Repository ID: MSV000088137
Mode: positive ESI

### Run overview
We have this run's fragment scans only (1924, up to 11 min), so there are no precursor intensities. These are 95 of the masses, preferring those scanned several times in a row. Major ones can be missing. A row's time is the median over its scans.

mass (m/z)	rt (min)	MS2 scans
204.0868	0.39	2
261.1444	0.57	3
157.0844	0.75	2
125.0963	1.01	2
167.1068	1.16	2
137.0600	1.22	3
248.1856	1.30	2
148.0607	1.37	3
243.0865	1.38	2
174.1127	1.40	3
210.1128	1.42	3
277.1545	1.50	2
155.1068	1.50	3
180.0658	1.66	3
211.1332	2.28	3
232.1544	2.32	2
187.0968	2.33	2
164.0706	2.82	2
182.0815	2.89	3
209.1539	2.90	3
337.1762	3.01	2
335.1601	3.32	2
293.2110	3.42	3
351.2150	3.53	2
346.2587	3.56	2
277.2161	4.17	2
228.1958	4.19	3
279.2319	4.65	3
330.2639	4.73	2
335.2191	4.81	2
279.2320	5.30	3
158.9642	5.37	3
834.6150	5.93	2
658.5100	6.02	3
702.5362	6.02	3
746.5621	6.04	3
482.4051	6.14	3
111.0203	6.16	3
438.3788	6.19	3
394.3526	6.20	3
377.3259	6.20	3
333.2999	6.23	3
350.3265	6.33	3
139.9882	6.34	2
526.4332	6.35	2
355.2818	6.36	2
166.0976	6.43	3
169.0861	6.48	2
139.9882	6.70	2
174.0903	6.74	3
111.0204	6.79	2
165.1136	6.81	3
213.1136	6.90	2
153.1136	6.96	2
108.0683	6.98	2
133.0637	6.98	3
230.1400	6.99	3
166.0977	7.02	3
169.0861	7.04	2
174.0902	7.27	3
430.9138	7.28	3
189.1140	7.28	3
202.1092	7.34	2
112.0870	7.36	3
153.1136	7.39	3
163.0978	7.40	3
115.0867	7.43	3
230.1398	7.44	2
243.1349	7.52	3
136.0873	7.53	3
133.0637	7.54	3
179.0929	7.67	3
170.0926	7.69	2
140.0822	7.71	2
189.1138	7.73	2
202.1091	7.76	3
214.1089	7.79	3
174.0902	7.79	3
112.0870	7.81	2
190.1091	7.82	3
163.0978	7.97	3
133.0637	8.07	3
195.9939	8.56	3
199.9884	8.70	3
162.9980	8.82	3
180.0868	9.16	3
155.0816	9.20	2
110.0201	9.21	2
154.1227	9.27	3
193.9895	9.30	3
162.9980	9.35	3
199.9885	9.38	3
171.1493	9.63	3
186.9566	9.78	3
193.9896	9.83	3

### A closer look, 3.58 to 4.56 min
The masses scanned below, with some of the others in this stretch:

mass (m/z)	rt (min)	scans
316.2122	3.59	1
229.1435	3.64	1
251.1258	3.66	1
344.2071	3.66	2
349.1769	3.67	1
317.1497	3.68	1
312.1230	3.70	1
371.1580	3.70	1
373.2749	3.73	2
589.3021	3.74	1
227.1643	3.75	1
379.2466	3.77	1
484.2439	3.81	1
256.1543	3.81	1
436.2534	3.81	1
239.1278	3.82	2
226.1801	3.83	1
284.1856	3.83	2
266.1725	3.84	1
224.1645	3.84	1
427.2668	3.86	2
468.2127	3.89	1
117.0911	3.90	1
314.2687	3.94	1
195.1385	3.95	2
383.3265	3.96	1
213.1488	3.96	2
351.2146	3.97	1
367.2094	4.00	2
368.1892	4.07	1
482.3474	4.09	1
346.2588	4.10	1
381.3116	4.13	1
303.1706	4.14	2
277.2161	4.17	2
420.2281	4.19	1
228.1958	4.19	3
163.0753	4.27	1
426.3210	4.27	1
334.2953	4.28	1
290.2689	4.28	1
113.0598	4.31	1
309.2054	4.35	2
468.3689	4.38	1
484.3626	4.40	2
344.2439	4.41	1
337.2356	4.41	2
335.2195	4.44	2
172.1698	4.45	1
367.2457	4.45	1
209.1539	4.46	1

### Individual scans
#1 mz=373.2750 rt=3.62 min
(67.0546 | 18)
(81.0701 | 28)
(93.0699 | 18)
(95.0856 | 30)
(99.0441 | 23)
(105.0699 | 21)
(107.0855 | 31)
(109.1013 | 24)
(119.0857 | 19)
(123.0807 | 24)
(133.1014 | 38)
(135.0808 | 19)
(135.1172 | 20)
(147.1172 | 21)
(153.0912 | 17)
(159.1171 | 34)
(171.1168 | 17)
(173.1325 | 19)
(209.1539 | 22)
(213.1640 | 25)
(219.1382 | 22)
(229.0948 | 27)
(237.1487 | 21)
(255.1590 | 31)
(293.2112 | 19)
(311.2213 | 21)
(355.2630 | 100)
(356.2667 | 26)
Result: Ion formula probably C24H37O3+.
Assigned peaks: 67.0546: C5H7+; 81.0701: C6H9+; 93.0699: C7H9+; 95.0856: C7H11+; 99.0441: C5H7O2+; 105.0699: C8H9+; 107.0855: C8H11+; 109.1013: C8H13+; 119.0857: C9H11+; 123.0807: C8H11O+; 133.1014: C10H13+; 135.0808: C9H11O+; 135.1172: C10H15+; 147.1172: C11H15+; 153.0912: C9H13O2+; 159.1171: C12H15+; 171.1168: C13H15+; 173.1325: C13H17+; 209.1539: C13H21O2+ loss of C11H16O; 213.1640: C16H21+ loss of C8H16O3; 219.1382: C14H19O2+ loss of C10H18O; 237.1487: C14H21O3+ loss of C10H16; 293.2112: C18H29O3+ loss of C6H8; 355.2630: C24H35O2+ loss of H2O

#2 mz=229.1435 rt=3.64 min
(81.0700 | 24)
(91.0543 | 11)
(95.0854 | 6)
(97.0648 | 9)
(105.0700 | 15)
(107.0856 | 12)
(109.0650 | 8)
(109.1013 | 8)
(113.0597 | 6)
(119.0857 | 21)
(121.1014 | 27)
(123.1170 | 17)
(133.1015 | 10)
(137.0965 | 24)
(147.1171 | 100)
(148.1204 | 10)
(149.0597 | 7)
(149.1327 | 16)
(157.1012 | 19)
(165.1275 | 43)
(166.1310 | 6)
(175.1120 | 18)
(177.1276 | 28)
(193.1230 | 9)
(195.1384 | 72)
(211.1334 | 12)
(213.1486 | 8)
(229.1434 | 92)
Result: Tentatively the lipid FA 12:2;O2 (C12H20O4, [M+H]+).
Assigned peaks: 81.0700: C6H9+ loss of C6H12O4; 91.0543: C7H7+; 95.0854: C7H11+ loss of C5H10O4; 97.0648: C6H9O+ loss of C6H12O3; 105.0700: C8H9+; 107.0856: C8H11+ loss of C4H10O4; 109.0650: C7H9O+ loss of C5H12O3; 109.1013: C8H13+ loss of C4H8O4; 113.0597: C6H9O2+ loss of C6H12O2; 119.0857: C9H11+; 121.1014: C9H13+ loss of C3H8O4; 123.1170: C9H15+ loss of C3H6O4; 133.1015: C10H13+; 137.0965: C9H13O+ loss of C3H8O3; 147.1171: C11H15+; 149.0597: C9H9O2+; 149.1327: C11H17+ loss of CH4O4; 157.1012: C12H13+; 165.1275: C11H17O+ loss of CH2O2 + H2O; 175.1120: C12H15O+ loss of 3 H2O; 193.1230: C12H17O2+ loss of 2 H2O; 211.1334: C12H19O3+ loss of H2O; 229.1434: C12H21O4+ precursor

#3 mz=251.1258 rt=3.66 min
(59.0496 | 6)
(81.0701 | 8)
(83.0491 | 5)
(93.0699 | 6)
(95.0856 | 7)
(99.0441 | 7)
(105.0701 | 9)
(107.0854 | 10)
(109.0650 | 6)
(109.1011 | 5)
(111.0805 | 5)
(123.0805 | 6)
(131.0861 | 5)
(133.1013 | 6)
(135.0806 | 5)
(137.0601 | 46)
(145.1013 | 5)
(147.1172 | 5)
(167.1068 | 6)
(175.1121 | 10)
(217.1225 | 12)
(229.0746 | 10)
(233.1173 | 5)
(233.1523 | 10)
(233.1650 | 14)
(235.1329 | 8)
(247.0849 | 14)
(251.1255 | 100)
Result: Appears at about the same time as scan 2, and the two masses fit one molecule, C12H20O4, as [M+H]+ there and [M+Na]+ here. That would make the ion C12H20NaO4+.
Assigned peaks: 59.0496: C3H7O+ loss of C9H13NaO3; 81.0701: C6H9+ loss of C6H11NaO4; 83.0491: C5H7O+ loss of C7H13NaO3; 93.0699: C7H9+ loss of C5H11NaO4; 95.0856: C7H11+ loss of C5H9NaO4; 99.0441: C5H7O2+ loss of C7H13NaO2; 105.0701: C8H9+; 107.0854: C8H11+ loss of C4H9NaO4; 109.0650: C7H9O+ loss of C5H11NaO3; 109.1011: C8H13+ loss of C4H7NaO4; 111.0805: C7H11O+ loss of C5H9NaO3; 123.0805: C8H11O+ loss of C4H9NaO3; 131.0861: C10H11+; 133.1013: C10H13+; 135.0806: C9H11O+; 137.0601: C8H9O2+; 145.1013: C11H13+; 147.1172: C11H15+; 167.1068: C10H15O2+ loss of C2H5NaO2; 175.1121: C12H15O+; 251.1255: C12H20NaO4+ precursor

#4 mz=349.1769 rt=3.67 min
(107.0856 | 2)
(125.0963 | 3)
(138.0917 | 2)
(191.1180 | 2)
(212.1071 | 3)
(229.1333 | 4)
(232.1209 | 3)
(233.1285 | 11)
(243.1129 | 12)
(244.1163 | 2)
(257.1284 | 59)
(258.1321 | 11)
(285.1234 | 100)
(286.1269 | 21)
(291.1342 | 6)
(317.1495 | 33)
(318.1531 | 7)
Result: Ion C18H25N2O5+, likely [M+H]+ of C18H24N2O5; structure open.
Assigned peaks: 233.1285: C13H17N2O2+ loss of C5H8O3; 243.1129: C14H15N2O2+ loss of C4H10O3; 257.1284: C15H17N2O2+ loss of C3H8O3; 285.1234: C16H17N2O3+; 291.1342: C15H19N2O4+ loss of C3H6O; 317.1495: C17H21N2O4+ loss of CH4O

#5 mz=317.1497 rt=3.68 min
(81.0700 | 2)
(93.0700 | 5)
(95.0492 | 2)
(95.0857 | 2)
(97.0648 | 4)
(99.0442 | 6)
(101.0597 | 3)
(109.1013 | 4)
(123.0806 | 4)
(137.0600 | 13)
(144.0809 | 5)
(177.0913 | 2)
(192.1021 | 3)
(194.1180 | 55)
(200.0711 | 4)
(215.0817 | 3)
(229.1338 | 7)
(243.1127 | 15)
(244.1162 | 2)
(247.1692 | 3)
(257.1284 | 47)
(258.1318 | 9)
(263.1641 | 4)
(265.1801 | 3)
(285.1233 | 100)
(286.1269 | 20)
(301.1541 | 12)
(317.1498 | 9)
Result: Composition C17H21N2O4+; not identified further.
Assigned peaks: 93.0700: C7H9+; 99.0442: C5H7O2+; 137.0600: C8H9O2+ loss of C9H12N2O2; 144.0809: C10H10N+ loss of C7H11NO4; 194.1180: C11H16NO2+ loss of C6H5NO2; 229.1338: C14H17N2O+ loss of C3H4O3; 243.1127: C14H15N2O2+ loss of C3H6O2; 257.1284: C15H17N2O2+ loss of C2H4O2; 285.1233: C16H17N2O3+ loss of CH4O; 317.1498: C17H21N2O4+ precursor

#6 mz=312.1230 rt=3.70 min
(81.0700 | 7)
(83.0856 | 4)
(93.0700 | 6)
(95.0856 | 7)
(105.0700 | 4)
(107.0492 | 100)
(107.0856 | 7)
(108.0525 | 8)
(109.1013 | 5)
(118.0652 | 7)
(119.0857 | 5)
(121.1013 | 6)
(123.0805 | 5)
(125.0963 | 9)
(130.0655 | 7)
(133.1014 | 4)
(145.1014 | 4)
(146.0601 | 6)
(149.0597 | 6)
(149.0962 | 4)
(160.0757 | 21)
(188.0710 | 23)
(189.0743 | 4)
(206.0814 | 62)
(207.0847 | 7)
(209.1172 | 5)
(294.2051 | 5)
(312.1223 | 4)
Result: Ion C18H18NO4+, likely [M+H]+ of C18H17NO4; structure open.
Assigned peaks: 81.0700: C6H9+; 93.0700: C7H9+; 95.0856: C7H11+; 107.0492: C7H7O+; 107.0856: C8H11+; 109.1013: C8H13+; 118.0652: C8H8N+ loss of C10H10O4; 119.0857: C9H11+ loss of C9H7NO4; 121.1013: C9H13+ loss of C9H5NO4; 123.0805: C8H11O+ loss of C10H7NO3; 125.0963: C8H13O+ loss of C10H5NO3; 130.0655: C9H8N+ loss of C9H10O4; 133.1014: C10H13+ loss of C8H5NO4; 146.0601: C9H8NO+ loss of C9H10O3; 149.0597: C9H9O2+ loss of C9H9NO2; 160.0757: C10H10NO+ loss of C8H8O3; 188.0710: C11H10NO2+ loss of C7H8O2; 206.0814: C11H12NO3+ loss of C7H6O; 312.1223: C18H18NO4+ precursor

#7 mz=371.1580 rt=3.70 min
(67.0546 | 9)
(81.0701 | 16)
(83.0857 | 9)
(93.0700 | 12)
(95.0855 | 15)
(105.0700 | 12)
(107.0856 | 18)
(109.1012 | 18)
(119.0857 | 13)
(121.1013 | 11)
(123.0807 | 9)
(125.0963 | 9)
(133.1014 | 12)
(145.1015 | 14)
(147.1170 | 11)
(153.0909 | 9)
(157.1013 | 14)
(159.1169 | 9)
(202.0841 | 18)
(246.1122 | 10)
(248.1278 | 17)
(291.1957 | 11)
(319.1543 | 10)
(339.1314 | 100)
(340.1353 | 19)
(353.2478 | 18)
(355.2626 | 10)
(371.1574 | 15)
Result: Elutes with scan 4, and the two masses fit one molecule, C18H24N2O5, as [M+H]+ there and [M+Na]+ here. That would make the ion C18H24N2NaO5+.
Assigned peaks: 67.0546: C5H7+; 81.0701: C6H9+; 83.0857: C6H11+; 93.0700: C7H9+; 95.0855: C7H11+; 105.0700: C8H9+; 107.0856: C8H11+; 109.1012: C8H13+; 119.0857: C9H11+; 121.1013: C9H13+; 123.0807: C8H11O+; 125.0963: C8H13O+; 133.1014: C10H13+; 145.1015: C11H13+; 147.1170: C11H15+; 153.0909: C9H13O2+; 157.1013: C12H13+; 159.1169: C12H15+; 202.0841: C10H13NNaO2+ loss of C8H11NO3; 246.1122: C14H16NO3+ loss of C4H8NNaO2; 248.1278: C14H18NO3+ loss of C4H6NNaO2; 319.1543: C18H23O5+ loss of HN2Na; 339.1314: C17H20N2NaO4+ loss of CH4O; 371.1574: C18H24N2NaO5+ precursor

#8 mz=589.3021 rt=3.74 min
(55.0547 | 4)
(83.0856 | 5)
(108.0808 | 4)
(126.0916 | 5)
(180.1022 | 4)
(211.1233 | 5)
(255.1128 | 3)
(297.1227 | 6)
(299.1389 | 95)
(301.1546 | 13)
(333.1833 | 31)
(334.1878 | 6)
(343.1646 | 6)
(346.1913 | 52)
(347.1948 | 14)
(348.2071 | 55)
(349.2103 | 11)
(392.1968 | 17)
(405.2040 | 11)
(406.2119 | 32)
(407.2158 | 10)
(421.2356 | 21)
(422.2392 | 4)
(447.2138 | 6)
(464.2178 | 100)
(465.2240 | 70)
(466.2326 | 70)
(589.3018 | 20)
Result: Ion C33H41N4O6+, likely [M+H]+ of C33H40N4O6; structure open. Class: Tetrapyrroles and derivatives.
Assigned peaks: 55.0547: C4H7+; 83.0856: C6H11+; 126.0916: C7H12NO+; 211.1233: C14H15N2+; 297.1227: C17H17N2O3+; 299.1389: C17H19N2O3+; 301.1546: C17H21N2O3+; 333.1833: C21H23N3O+•; 343.1646: C19H23N2O4+; 346.1913: C22H24N3O+; 348.2071: C22H26N3O+; 392.1968: C23H26N3O3+ loss of C10H15NO3; 405.2040: C21H29N2O6+ loss of C12H12N2; 406.2119: C24H28N3O3+ loss of C9H13NO3; 421.2356: C25H31N3O3+•; 464.2178: C26H30N3O5+ loss of C7H11NO; 466.2326: C26H32N3O5+ loss of C7H9NO; 589.3018: C33H41N4O6+ precursor

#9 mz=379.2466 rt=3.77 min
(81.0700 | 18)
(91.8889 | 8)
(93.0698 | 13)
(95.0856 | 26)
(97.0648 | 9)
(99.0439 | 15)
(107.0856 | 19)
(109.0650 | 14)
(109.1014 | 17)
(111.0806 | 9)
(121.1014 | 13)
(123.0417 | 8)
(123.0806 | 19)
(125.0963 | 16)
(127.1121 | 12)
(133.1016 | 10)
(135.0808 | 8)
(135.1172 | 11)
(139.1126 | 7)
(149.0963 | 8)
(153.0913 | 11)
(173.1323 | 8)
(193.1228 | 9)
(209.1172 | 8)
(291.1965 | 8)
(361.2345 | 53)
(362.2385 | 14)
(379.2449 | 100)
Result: Small ions: 173.1323 C13H17+, 153.0913 C9H13O2+, 149.0963 C10H13O+, 135.1172 C10H15+, 135.0808 C9H11O+, 133.1016 C10H13+, 127.1121 C8H15O+, 125.0963 C8H13O+, 123.0806 C8H11O+, 121.1014 C9H13+, 111.0806 C7H11O+, 109.1014 C8H13+, 109.0650 C7H9O+, 107.0856 C8H11+, 99.0439 C5H7O2+, 97.0648 C6H9O+, 95.0856 C7H11+, 93.0698 C7H9+, 81.0700 C6H9+. No formula scored well. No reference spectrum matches.

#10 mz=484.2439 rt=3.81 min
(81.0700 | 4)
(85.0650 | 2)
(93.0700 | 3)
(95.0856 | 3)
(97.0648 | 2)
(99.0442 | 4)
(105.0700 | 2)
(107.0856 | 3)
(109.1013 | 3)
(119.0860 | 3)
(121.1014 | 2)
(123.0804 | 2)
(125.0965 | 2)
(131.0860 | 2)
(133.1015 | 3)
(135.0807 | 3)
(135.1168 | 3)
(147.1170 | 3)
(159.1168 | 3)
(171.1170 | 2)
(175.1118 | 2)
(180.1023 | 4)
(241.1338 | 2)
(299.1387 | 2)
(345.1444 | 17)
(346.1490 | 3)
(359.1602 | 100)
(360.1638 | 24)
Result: Ion C26H34N3O6+, likely [M+H]+ of C26H33N3O6; structure open. This scan alone may not settle the call.
Assigned peaks: 81.0700: C6H9+; 345.1444: C18H21N2O5+ loss of C8H13NO; 359.1602: C19H23N2O5+ loss of C7H11NO

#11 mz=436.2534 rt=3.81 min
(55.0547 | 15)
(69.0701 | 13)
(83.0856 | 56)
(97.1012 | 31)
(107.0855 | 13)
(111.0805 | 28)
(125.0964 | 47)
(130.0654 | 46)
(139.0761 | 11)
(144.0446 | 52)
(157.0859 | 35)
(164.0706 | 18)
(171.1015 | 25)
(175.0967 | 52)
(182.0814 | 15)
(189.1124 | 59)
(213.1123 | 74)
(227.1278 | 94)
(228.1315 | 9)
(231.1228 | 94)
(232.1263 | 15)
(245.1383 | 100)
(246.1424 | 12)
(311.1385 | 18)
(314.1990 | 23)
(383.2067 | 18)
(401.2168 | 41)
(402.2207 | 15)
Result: Composition C20H38NO9+; not identified further. Class: Glycerolipids.
Assigned peaks: 55.0547: C4H7+; 69.0701: C5H9+; 83.0856: C6H11+; 97.1012: C7H13+; 107.0855: C8H11+; 111.0805: C7H11O+; 125.0964: C8H13O+; 139.0761: C8H11O2+; 157.0859: C8H13O3+; 164.0706: C9H10NO2+; 171.1015: C9H15O3+; 175.0967: C8H15O4+; 182.0814: C9H12NO3+; 189.1124: C9H17O4+; 213.1123: C11H17O4+; 227.1278: C12H19O4+; 231.1228: C11H19O5+; 245.1383: C12H21O5+ loss of C8H17NO4; 383.2067: C20H31O7+ loss of 2 H2O + NH3; 401.2168: C20H33O8+ loss of H2O + NH3

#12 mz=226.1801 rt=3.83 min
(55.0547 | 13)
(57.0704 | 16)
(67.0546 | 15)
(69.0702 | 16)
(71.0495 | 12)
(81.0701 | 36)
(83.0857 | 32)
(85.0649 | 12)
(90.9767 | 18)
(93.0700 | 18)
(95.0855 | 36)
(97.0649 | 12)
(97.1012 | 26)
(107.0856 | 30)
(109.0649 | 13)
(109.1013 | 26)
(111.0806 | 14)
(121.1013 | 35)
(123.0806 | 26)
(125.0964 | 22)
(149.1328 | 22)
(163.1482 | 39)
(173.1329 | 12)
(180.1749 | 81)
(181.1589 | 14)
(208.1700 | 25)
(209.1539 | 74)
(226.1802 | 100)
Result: Composition C13H24NO2+; not identified further.
Assigned peaks: 55.0547: C4H7+ loss of C9H17NO2; 57.0704: C4H9+ loss of C9H15NO2; 67.0546: C5H7+ loss of C8H17NO2; 69.0702: C5H9+ loss of C8H15NO2; 71.0495: C4H7O+ loss of C9H17NO; 81.0701: C6H9+ loss of C7H15NO2; 83.0857: C6H11+ loss of C7H13NO2; 85.0649: C5H9O+ loss of C8H15NO; 93.0700: C7H9+ loss of C6H15NO2; 95.0855: C7H11+ loss of C6H13NO2; 97.0649: C6H9O+ loss of C7H15NO; 97.1012: C7H13+ loss of C6H11NO2; 107.0856: C8H11+ loss of C5H13NO2; 109.0649: C7H9O+ loss of C6H15NO; 109.1013: C8H13+ loss of C5H11NO2; 111.0806: C7H11O+ loss of C6H13NO; 121.1013: C9H13+ loss of C4H11NO2; 123.0806: C8H11O+ loss of C5H13NO; 125.0964: C8H13O+ loss of C5H11NO; 149.1328: C11H17+ loss of C2H7NO2; 163.1482: C12H19+ loss of CH5NO2; 173.1329: C13H17+ loss of 2 H2O + NH3; 180.1749: C12H22N+ loss of CH2O2; 181.1589: C12H21O+ loss of CH3NO; 208.1700: C13H22NO+ loss of H2O; 209.1539: C13H21O2+ loss of NH3; 226.1802: C13H24NO2+ precursor

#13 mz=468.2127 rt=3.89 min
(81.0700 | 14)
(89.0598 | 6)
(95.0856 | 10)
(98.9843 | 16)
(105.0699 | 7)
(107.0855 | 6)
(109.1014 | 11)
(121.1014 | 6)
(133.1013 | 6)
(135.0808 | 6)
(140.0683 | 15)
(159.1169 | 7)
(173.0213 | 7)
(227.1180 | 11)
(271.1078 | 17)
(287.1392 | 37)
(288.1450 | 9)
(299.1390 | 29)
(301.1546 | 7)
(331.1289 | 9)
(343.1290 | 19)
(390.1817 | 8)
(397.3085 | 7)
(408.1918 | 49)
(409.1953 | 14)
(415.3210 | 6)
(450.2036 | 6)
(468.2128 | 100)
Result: Ion C25H30N3O6+, likely [M+H]+ of C25H29N3O6; structure open. Class: Tetrapyrroles and derivatives.
Assigned peaks: 81.0700: C6H9+; 95.0856: C7H11+; 105.0699: C8H9+; 107.0855: C8H11+; 109.1014: C8H13+; 121.1014: C9H13+; 133.1013: C10H13+; 135.0808: C9H11O+; 159.1169: C12H15+; 227.1180: C14H15N2O+; 271.1078: C15H15N2O3+ loss of C10H15NO3; 287.1392: C16H19N2O3+ loss of C9H11NO3; 299.1390: C17H19N2O3+ loss of C8H11NO3; 301.1546: C17H21N2O3+ loss of C8H9NO3; 331.1289: C17H19N2O5+ loss of C8H11NO; 343.1290: C18H19N2O5+ loss of C7H11NO; 390.1817: C23H24N3O3+ loss of C2H6O3; 408.1918: C23H26N3O4+ loss of C2H4O2; 450.2036: C25H28N3O5+ loss of H2O; 468.2128: C25H30N3O6+ precursor

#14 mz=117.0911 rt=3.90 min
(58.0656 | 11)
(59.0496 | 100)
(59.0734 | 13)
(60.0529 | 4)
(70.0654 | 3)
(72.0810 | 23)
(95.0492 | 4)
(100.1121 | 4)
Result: Composition C6H13O2+; not identified further.
Assigned peaks: 59.0496: C3H7O+ loss of C3H6O

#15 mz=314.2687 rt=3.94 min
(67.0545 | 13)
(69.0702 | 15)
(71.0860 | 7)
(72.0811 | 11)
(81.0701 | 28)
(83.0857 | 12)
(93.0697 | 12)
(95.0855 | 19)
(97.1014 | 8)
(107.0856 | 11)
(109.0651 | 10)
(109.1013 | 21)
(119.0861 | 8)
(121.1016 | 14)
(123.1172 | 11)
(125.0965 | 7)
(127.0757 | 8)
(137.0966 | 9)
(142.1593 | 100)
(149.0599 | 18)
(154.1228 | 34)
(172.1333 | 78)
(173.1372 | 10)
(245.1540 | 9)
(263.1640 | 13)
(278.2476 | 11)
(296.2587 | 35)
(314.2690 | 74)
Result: Composition C18H36NO3+; not identified further.
Assigned peaks: 67.0545: C5H7+; 69.0702: C5H9+; 71.0860: C5H11+; 72.0811: C4H10N+; 81.0701: C6H9+; 83.0857: C6H11+; 93.0697: C7H9+; 95.0855: C7H11+; 97.1014: C7H13+; 107.0856: C8H11+; 109.0651: C7H9O+; 109.1013: C8H13+; 119.0861: C9H11+; 121.1016: C9H13+; 123.1172: C9H15+ loss of C9H21NO3; 125.0965: C8H13O+ loss of C10H23NO2; 127.0757: C7H11O2+ loss of C11H25NO; 137.0966: C9H13O+; 142.1593: C9H20N+ loss of C9H16O3; 154.1228: C9H16NO+ loss of C9H20O2; 172.1333: C9H18NO2+ loss of C9H18O; 278.2476: C18H32NO+ loss of 2 H2O; 296.2587: C18H34NO2+ loss of H2O; 314.2690: C18H36NO3+ precursor

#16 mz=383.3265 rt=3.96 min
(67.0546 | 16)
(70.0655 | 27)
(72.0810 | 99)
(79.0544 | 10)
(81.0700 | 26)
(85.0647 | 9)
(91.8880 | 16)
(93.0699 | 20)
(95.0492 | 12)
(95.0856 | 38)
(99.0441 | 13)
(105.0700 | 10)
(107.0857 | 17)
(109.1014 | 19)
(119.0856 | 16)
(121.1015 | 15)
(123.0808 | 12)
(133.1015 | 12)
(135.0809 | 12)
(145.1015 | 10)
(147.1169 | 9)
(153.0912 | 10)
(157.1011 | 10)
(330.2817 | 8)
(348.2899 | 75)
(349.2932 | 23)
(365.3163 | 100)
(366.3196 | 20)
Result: Ion C22H43N2O3+, likely [M+H]+ of C22H42N2O3; structure open.
Assigned peaks: 67.0546: C5H7+; 70.0655: C4H8N+; 72.0810: C4H10N+; 79.0544: C6H7+; 81.0700: C6H9+; 85.0647: C5H9O+; 93.0699: C7H9+; 95.0492: C6H7O+; 95.0856: C7H11+; 99.0441: C5H7O2+; 105.0700: C8H9+; 107.0857: C8H11+; 109.1014: C8H13+; 119.0856: C9H11+; 121.1015: C9H13+; 123.0808: C8H11O+; 133.1015: C10H13+; 135.0809: C9H11O+; 145.1015: C11H13+; 147.1169: C11H15+; 153.0912: C9H13O2+; 157.1011: C12H13+; 348.2899: C22H38NO2+ loss of H2O + NH3; 365.3163: C22H41N2O2+ loss of H2O

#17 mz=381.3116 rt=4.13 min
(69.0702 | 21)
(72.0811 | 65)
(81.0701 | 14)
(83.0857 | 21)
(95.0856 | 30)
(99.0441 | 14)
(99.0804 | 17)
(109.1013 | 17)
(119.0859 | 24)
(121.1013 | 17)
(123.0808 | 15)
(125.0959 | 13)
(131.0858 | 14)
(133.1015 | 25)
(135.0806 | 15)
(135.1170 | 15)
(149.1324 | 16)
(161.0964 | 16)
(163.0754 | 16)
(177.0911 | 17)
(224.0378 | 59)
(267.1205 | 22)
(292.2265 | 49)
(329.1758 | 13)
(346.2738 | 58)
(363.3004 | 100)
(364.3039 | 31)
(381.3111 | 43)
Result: Ion formula probably C22H41N2O3+.
Assigned peaks: 69.0702: C5H9+; 72.0811: C4H10N+; 81.0701: C6H9+; 83.0857: C6H11+; 95.0856: C7H11+; 99.0441: C5H7O2+; 99.0804: C6H11O+; 109.1013: C8H13+; 119.0859: C9H11+; 121.1013: C9H13+; 123.0808: C8H11O+; 125.0959: C8H13O+; 131.0858: C10H11+; 133.1015: C10H13+; 135.0806: C9H11O+; 135.1170: C10H15+; 149.1324: C11H17+; 161.0964: C11H13O+; 163.0754: C10H11O2+; 177.0911: C11H13O2+; 292.2265: C18H30NO2+ loss of C4H11NO; 346.2738: C22H36NO2+ loss of H2O + NH3; 363.3004: C22H39N2O2+ loss of H2O; 381.3111: C22H41N2O3+ precursor

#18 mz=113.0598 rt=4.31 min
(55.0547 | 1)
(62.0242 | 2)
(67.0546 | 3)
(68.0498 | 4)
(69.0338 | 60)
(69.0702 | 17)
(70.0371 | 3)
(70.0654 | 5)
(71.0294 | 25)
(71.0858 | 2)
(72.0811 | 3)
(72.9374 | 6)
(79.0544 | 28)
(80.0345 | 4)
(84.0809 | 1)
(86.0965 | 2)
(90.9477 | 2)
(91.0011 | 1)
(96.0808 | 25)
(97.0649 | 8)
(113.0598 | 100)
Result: Composition C6H9O2+; not identified further.

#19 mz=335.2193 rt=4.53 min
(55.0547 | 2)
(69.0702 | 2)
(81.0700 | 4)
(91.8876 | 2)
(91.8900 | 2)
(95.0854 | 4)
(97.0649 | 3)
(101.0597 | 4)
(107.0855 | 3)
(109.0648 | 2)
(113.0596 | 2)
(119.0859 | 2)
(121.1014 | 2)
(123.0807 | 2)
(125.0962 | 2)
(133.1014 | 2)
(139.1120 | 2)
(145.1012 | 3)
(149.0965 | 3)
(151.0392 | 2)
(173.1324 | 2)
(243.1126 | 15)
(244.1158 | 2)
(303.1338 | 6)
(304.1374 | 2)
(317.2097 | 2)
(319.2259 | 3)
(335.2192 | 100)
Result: Ion formula probably C18H32NaO4+. This scan alone may not settle the call.
Assigned peaks: 55.0547: C4H7+; 69.0702: C5H9+; 81.0700: C6H9+; 95.0854: C7H11+; 97.0649: C6H9O+; 101.0597: C5H9O2+; 107.0855: C8H11+; 109.0648: C7H9O+; 113.0596: C6H9O2+; 119.0859: C9H11+; 121.1014: C9H13+; 123.0807: C8H11O+; 125.0962: C8H13O+; 133.1014: C10H13+; 139.1120: C9H15O+ loss of C9H17NaO3; 145.1012: C11H13+; 149.0965: C10H13O+; 173.1324: C13H17+; 317.2097: C18H30NaO3+ loss of H2O; 335.2192: C18H32NaO4+ precursor

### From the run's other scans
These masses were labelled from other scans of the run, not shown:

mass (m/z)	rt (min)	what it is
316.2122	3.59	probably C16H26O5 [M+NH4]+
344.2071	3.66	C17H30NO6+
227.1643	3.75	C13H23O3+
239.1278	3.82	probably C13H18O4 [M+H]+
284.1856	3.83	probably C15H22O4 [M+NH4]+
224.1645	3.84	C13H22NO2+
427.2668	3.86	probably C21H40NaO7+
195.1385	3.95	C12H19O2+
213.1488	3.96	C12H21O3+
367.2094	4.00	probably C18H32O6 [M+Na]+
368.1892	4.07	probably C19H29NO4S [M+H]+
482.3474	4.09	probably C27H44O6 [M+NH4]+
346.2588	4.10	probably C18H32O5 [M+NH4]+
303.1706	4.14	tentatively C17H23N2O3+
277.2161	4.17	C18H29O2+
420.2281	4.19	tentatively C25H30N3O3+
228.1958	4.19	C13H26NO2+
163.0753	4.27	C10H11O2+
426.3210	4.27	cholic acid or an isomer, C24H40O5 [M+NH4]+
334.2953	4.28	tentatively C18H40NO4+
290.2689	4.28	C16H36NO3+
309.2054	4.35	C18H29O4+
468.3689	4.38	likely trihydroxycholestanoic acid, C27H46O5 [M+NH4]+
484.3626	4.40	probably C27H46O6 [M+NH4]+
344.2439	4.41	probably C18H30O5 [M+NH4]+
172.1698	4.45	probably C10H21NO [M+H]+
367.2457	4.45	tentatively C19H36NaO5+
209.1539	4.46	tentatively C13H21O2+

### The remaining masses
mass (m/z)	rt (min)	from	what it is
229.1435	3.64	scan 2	tentatively FA 12:2;O2, C12H20O4 [M+H]+
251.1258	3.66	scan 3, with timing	probably [M+Na]+ of the molecule that gives 229.1435 (tentatively FA 12:2;O2)
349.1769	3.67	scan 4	probably C18H24N2O5 [M+H]+
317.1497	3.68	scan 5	C17H21N2O4+
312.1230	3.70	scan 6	probably C18H17NO4 [M+H]+
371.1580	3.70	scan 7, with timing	probably [M+Na]+ of the molecule that gives 349.1769 (C18H24N2O5)
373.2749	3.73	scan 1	tentatively C24H37O3+
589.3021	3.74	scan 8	probably C33H40N4O6 [M+H]+
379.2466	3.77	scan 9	unassigned
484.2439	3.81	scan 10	probably C26H33N3O6 [M+H]+
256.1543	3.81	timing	probably [M+NH4]+ of the molecule that gives 239.1278 (C13H18O4)
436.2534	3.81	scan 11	C20H38NO9+
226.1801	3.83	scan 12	C13H24NO2+
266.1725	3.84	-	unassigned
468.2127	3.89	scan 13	probably C25H29N3O6 [M+H]+
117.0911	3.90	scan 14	C6H13O2+
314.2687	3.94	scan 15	C18H36NO3+
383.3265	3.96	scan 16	probably C22H42N2O3 [M+H]+
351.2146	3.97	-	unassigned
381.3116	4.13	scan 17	tentatively C22H41N2O3+
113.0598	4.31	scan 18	probably C6H9O2+
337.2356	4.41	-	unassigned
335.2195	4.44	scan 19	tentatively C18H32NaO4+

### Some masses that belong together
- At 3.64 min, 2 masses probably come from one molecule, tentatively FA 12:2;O2 (C12H20O4): 229.1435 [M+H]+ and 251.1258 [M+Na]+.
- At 3.67 min, 2 masses probably come from one molecule, C18H24N2O5: 349.1769 [M+H]+ and 371.1580 [M+Na]+.
- At 3.82 min, 2 masses probably come from one molecule, C13H18O4: 239.1278 [M+H]+ and 256.1543 [M+NH4]+.